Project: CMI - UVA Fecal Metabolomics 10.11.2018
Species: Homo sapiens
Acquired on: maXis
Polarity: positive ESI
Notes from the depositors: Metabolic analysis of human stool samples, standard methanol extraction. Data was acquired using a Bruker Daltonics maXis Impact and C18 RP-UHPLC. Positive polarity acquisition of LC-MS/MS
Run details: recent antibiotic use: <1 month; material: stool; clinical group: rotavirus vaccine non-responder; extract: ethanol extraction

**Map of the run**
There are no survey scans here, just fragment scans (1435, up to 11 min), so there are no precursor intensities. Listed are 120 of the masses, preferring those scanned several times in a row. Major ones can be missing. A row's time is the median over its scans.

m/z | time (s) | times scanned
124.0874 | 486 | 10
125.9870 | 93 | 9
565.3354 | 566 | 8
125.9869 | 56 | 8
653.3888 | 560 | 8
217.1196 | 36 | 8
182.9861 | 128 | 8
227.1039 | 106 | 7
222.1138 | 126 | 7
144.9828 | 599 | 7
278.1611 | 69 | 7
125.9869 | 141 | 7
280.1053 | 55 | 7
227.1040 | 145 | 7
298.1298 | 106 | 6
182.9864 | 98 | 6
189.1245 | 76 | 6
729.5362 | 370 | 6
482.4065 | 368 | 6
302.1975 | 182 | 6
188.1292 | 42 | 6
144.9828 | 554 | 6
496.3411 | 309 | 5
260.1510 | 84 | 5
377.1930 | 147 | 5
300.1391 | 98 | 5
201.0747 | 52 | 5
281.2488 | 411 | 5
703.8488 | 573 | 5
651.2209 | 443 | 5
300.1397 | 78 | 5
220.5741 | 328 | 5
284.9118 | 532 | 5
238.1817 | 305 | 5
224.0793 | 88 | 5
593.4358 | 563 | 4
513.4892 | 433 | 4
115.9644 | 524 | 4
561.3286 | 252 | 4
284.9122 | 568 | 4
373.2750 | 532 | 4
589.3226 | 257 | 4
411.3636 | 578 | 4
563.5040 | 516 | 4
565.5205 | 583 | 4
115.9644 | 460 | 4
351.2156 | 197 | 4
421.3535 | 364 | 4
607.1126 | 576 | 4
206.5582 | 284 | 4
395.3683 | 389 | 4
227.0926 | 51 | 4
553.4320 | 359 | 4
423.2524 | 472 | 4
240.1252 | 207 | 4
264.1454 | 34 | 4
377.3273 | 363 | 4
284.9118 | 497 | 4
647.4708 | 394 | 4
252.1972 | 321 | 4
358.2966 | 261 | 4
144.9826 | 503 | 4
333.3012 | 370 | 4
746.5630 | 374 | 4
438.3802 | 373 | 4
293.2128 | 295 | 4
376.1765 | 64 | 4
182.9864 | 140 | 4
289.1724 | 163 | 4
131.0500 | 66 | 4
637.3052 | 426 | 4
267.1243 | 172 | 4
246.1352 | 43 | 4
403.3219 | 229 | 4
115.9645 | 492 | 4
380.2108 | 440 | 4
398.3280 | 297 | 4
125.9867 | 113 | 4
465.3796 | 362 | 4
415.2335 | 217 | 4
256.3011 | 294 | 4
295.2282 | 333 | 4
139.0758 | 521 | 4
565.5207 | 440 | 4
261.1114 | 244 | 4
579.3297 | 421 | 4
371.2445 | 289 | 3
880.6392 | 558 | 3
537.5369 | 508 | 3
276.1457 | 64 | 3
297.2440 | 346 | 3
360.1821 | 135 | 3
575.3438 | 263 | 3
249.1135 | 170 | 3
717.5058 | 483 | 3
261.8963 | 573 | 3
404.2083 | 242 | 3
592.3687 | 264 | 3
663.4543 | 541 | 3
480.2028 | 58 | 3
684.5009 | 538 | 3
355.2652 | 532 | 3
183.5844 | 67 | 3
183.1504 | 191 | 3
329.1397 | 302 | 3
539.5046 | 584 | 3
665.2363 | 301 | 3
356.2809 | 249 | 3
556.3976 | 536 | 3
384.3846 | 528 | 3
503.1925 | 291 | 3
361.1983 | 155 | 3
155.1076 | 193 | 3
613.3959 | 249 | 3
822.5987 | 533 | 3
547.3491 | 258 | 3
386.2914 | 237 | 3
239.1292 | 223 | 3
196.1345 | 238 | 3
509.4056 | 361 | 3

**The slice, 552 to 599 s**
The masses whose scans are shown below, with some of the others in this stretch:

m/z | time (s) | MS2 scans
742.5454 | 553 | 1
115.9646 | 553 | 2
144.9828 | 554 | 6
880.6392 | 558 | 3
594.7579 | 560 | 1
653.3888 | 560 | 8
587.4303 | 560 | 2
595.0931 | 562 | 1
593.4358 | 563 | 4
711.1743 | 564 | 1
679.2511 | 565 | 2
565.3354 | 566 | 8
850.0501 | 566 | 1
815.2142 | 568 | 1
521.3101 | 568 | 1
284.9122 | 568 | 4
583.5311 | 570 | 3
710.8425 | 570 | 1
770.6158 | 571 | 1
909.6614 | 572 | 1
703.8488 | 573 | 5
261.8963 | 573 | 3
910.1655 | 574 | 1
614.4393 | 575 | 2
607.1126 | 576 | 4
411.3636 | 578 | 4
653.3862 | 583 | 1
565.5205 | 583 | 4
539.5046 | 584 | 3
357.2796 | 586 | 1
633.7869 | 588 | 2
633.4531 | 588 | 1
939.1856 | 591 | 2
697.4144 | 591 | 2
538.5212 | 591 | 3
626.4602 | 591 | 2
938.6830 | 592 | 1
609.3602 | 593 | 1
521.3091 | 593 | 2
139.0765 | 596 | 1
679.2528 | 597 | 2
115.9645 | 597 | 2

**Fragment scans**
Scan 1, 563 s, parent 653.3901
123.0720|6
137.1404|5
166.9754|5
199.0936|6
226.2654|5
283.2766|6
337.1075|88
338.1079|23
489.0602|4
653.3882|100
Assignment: Best ion formula, uncertain: C35H57O11+. A better scan would help confirm this. (p = 0.80)

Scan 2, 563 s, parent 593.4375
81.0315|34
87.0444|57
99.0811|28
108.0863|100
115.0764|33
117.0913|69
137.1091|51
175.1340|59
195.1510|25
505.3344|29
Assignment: By mass alone: 137.1091 C8H13N2+, 87.0444 C4H7O2+. No formula scored well. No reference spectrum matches.

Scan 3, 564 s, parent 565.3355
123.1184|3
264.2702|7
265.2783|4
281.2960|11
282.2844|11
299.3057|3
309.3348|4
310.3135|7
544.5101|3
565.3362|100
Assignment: By mass alone: 123.1184 C9H15+. No formula scored well. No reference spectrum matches.

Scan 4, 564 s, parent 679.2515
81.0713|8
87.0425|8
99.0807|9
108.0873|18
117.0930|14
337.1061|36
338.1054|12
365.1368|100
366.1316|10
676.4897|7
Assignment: Best ion formula, uncertain: C36H35N6O8+. A better scan would help confirm this. (p = 0.81)

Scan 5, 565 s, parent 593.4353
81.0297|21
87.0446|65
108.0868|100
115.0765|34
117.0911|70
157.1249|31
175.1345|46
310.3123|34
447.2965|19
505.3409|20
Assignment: By mass alone: 87.0446 C4H7O2+. No formula scored well. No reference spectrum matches.

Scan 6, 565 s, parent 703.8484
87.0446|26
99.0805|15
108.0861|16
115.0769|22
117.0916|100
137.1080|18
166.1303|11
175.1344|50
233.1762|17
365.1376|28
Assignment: By mass alone: 137.1080 C8H13N2+, 87.0446 C4H7O2+. No formula scored well. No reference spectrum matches.

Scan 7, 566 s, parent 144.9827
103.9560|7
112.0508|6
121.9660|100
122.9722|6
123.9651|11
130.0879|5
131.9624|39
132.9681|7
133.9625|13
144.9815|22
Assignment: Reads as inorganic or metal-containing ion. (p = 0.80)

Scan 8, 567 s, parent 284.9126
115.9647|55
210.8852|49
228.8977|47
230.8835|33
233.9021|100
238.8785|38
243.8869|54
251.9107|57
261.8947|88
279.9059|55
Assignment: Reads as inorganic or metal-containing ion. (p = 0.80)

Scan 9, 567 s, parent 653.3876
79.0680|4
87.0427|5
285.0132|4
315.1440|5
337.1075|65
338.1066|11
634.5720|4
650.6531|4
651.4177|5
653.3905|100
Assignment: Best ion formula, uncertain: C35H57O11+. A better scan would help confirm this. (p = 0.80)

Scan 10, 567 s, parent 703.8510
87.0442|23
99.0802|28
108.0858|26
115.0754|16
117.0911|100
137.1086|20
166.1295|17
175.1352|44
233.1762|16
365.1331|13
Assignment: By mass alone: 137.1086 C8H13N2+, 87.0442 C4H7O2+. No formula scored well. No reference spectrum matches.

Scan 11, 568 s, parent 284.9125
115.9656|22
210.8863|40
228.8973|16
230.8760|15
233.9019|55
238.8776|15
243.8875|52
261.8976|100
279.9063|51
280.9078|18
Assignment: Reads as inorganic or metal-containing ion. A better scan would help confirm this. (p = 0.78)

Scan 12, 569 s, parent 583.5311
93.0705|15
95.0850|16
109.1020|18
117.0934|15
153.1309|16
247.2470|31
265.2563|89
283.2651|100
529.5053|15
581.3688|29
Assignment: Assigned product ions: 529.5053 C36H65O2+, 283.2651 C18H35O2+, 265.2563 C18H33O+, 109.1020 C8H13+, 95.0850 C7H11+, 93.0705 C7H9+. Best ion formula, uncertain: C36H71O5+. (p = 0.81).
Candidates for C36H70O5 [M+H]+, with the chance of each: 12-(7-hydroxyoctadecanoyloxy)octadecanoic acid, CCCCCCCCCCCC(O)CCCCCC(=O)OC(CCCCCC)CCCCCCCCCCC(=O)O (8%) | 12-(12-hydroxyoctadecanoyloxy)octadecanoic acid, CCCCCCC(O)CCCCCCCCCCC(=O)OC(CCCCCC)CCCCCCCCCCC(=O)O (8%) | not listed (84%)

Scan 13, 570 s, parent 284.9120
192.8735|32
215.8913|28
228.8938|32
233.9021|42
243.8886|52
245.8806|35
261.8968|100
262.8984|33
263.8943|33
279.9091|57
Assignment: Reads as inorganic or metal-containing ion. A better scan would help confirm this. (p = 0.78)

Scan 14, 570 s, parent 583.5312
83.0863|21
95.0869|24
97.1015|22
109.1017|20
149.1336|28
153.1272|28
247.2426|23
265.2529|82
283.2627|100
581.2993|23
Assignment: Peaks explained: 283.2627 C18H35O2+, 265.2529 C18H33O+, 153.1272 C10H17O+. Best ion formula, uncertain: C36H71O5+. (p = 0.61)

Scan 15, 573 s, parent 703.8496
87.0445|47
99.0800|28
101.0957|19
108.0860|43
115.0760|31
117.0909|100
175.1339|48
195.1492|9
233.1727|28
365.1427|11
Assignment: By mass alone: 87.0445 C4H7O2+. No formula scored well. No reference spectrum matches.

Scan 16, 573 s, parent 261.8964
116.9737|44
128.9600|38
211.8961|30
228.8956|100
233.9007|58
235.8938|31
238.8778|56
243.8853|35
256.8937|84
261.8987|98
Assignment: Mass differences fit H2O to 243.8853, CO to 233.9007. Best ion formula, uncertain: C4H2BrNNaO6+. A better scan would help confirm this. Some main peaks are unassigned, so the spectrum may be mixed.

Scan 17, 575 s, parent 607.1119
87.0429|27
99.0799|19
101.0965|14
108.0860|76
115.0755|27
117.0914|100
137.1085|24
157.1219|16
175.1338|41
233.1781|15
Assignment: By mass alone: 137.1085 C8H13N2+. No formula scored well. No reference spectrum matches.

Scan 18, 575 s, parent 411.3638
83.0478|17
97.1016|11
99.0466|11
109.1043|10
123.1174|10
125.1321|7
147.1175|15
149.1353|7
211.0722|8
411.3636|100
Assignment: Best ion formula, uncertain: C29H47O+. A better scan would help confirm this.

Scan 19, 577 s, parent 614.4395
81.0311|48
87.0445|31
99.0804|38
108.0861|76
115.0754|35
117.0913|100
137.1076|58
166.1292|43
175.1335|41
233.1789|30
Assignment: By mass alone: 87.0445 C4H7O2+. No formula scored well. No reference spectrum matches.

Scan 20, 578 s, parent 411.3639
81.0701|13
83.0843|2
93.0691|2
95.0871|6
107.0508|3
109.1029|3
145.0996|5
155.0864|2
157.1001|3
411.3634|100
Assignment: Assigned ions: 109.1029 C8H13+, 107.0508 C7H7O+, 95.0871 C7H11+, 81.0701 C6H9+. Best ion formula, uncertain: C29H47O+. (p = 0.61)

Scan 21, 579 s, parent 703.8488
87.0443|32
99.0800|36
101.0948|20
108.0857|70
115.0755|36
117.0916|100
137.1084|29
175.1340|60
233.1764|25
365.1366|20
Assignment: By mass alone: 137.1084 C8H13N2+, 87.0443 C4H7O2+. No formula scored well. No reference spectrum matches.

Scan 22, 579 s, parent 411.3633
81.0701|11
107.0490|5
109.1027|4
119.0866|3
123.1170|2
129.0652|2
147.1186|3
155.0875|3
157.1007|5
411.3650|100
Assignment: Assigned ions: 157.1007 C12H13+, 147.1186 C11H15+, 119.0866 C9H11+, 109.1027 C8H13+, 107.0490 C7H7O+, 81.0701 C6H9+. Best ion formula, uncertain: C29H47O+. (p = 0.53).
Candidates for C29H46O [M+H]+, with the chance of each: Stigmasta-7,22E,25-trien-3beta-ol, C=C(C)C(C=CC(C)C1CCC2C3=CCC4CC(O)CCC4(C)C3CCC21C)CC (11%) | C=CC(=CCC(C)C1CCC2C3CCC4CC(=O)CCC4(C)C3CCC12C)C(C)C (8%) | C=C(C(C)C)C1CC1C(C)C1CCC2C3CC=C4CC(O)CCC4(C)C3CCC12C (5%) | not listed (76%)

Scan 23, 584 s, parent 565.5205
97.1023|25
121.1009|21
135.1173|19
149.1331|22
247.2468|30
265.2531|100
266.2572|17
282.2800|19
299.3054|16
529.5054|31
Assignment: Assigned product ions: 529.5054 C36H65O2+, 265.2531 C18H33O+, 149.1331 C11H17+, 97.1023 C7H13+. Ion formula C36H69O4+; adduct and structure open. (p = 1.00)

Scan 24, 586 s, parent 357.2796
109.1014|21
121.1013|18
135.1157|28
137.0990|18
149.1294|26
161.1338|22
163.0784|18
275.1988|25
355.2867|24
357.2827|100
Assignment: Peaks explained: 161.1338 C12H17+, 121.1013 C9H13+, 109.1014 C8H13+. Best ion formula, uncertain: C24H37O2+.

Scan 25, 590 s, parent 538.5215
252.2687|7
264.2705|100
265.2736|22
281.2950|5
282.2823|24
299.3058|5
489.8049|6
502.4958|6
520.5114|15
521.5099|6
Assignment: Assigned ions: 520.5114 C34H66NO2+, 282.2823 C18H36NO+, 264.2705 C18H34N+, 252.2687 C17H34N+. Fragments are those of a ceramide. Mass fits Cer 18:1;O2/16:0, C34H67NO3, as [M+H]+. Double-bond positions are not determined.

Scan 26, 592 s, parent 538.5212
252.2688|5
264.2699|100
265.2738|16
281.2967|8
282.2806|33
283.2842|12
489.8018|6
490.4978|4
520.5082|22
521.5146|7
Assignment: Assigned ions: 520.5082 C34H66NO2+, 490.4978 C33H64NO+, 282.2806 C18H36NO+, 264.2699 C18H34N+, 252.2688 C17H34N+. Level 3: Cer 18:1;O2/16:0 | C34H67NO3 | [M+H]+.

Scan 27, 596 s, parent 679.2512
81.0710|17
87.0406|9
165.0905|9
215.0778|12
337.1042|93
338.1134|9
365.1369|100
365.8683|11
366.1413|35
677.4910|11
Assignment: By mass alone: 81.0710 C6H9+. No formula scored well. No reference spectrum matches.

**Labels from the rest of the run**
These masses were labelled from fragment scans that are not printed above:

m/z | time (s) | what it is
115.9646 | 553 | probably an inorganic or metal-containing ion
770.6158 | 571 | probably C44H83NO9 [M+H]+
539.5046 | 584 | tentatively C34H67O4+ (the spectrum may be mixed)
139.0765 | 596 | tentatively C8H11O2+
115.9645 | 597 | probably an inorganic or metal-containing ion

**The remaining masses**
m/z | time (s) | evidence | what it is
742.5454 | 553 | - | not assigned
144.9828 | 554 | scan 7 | probably an inorganic or metal-containing ion
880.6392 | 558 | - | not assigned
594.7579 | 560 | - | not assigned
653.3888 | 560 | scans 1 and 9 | tentatively C35H57O11+
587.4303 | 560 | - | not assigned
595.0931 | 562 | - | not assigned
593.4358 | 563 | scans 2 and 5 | not assigned
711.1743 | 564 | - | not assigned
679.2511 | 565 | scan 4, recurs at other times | tentatively C36H35N6O8+ (perhaps background, or a peak's tail)
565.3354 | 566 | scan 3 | not assigned
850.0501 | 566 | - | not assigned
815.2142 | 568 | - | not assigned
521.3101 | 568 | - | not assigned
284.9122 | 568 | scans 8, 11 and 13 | probably an inorganic or metal-containing ion
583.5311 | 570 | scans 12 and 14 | tentatively C36H71O5+
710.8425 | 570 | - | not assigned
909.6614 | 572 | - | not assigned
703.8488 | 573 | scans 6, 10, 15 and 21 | not assigned
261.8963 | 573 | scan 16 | tentatively C4H2BrNNaO6+ (the spectrum may be mixed)
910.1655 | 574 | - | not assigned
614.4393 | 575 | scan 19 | not assigned
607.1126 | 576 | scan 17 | not assigned
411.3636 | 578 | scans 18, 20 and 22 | tentatively C29H47O+
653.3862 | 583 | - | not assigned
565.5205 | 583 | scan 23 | C36H69O4+
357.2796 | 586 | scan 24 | tentatively C24H37O2+
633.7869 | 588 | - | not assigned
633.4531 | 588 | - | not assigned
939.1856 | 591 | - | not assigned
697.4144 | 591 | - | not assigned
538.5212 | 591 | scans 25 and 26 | Cer 18:1;O2/16:0, C34H67NO3 [M+H]+
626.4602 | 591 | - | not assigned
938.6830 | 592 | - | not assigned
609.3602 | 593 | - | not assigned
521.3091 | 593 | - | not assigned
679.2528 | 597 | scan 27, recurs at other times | not assigned (perhaps background, or a peak's tail)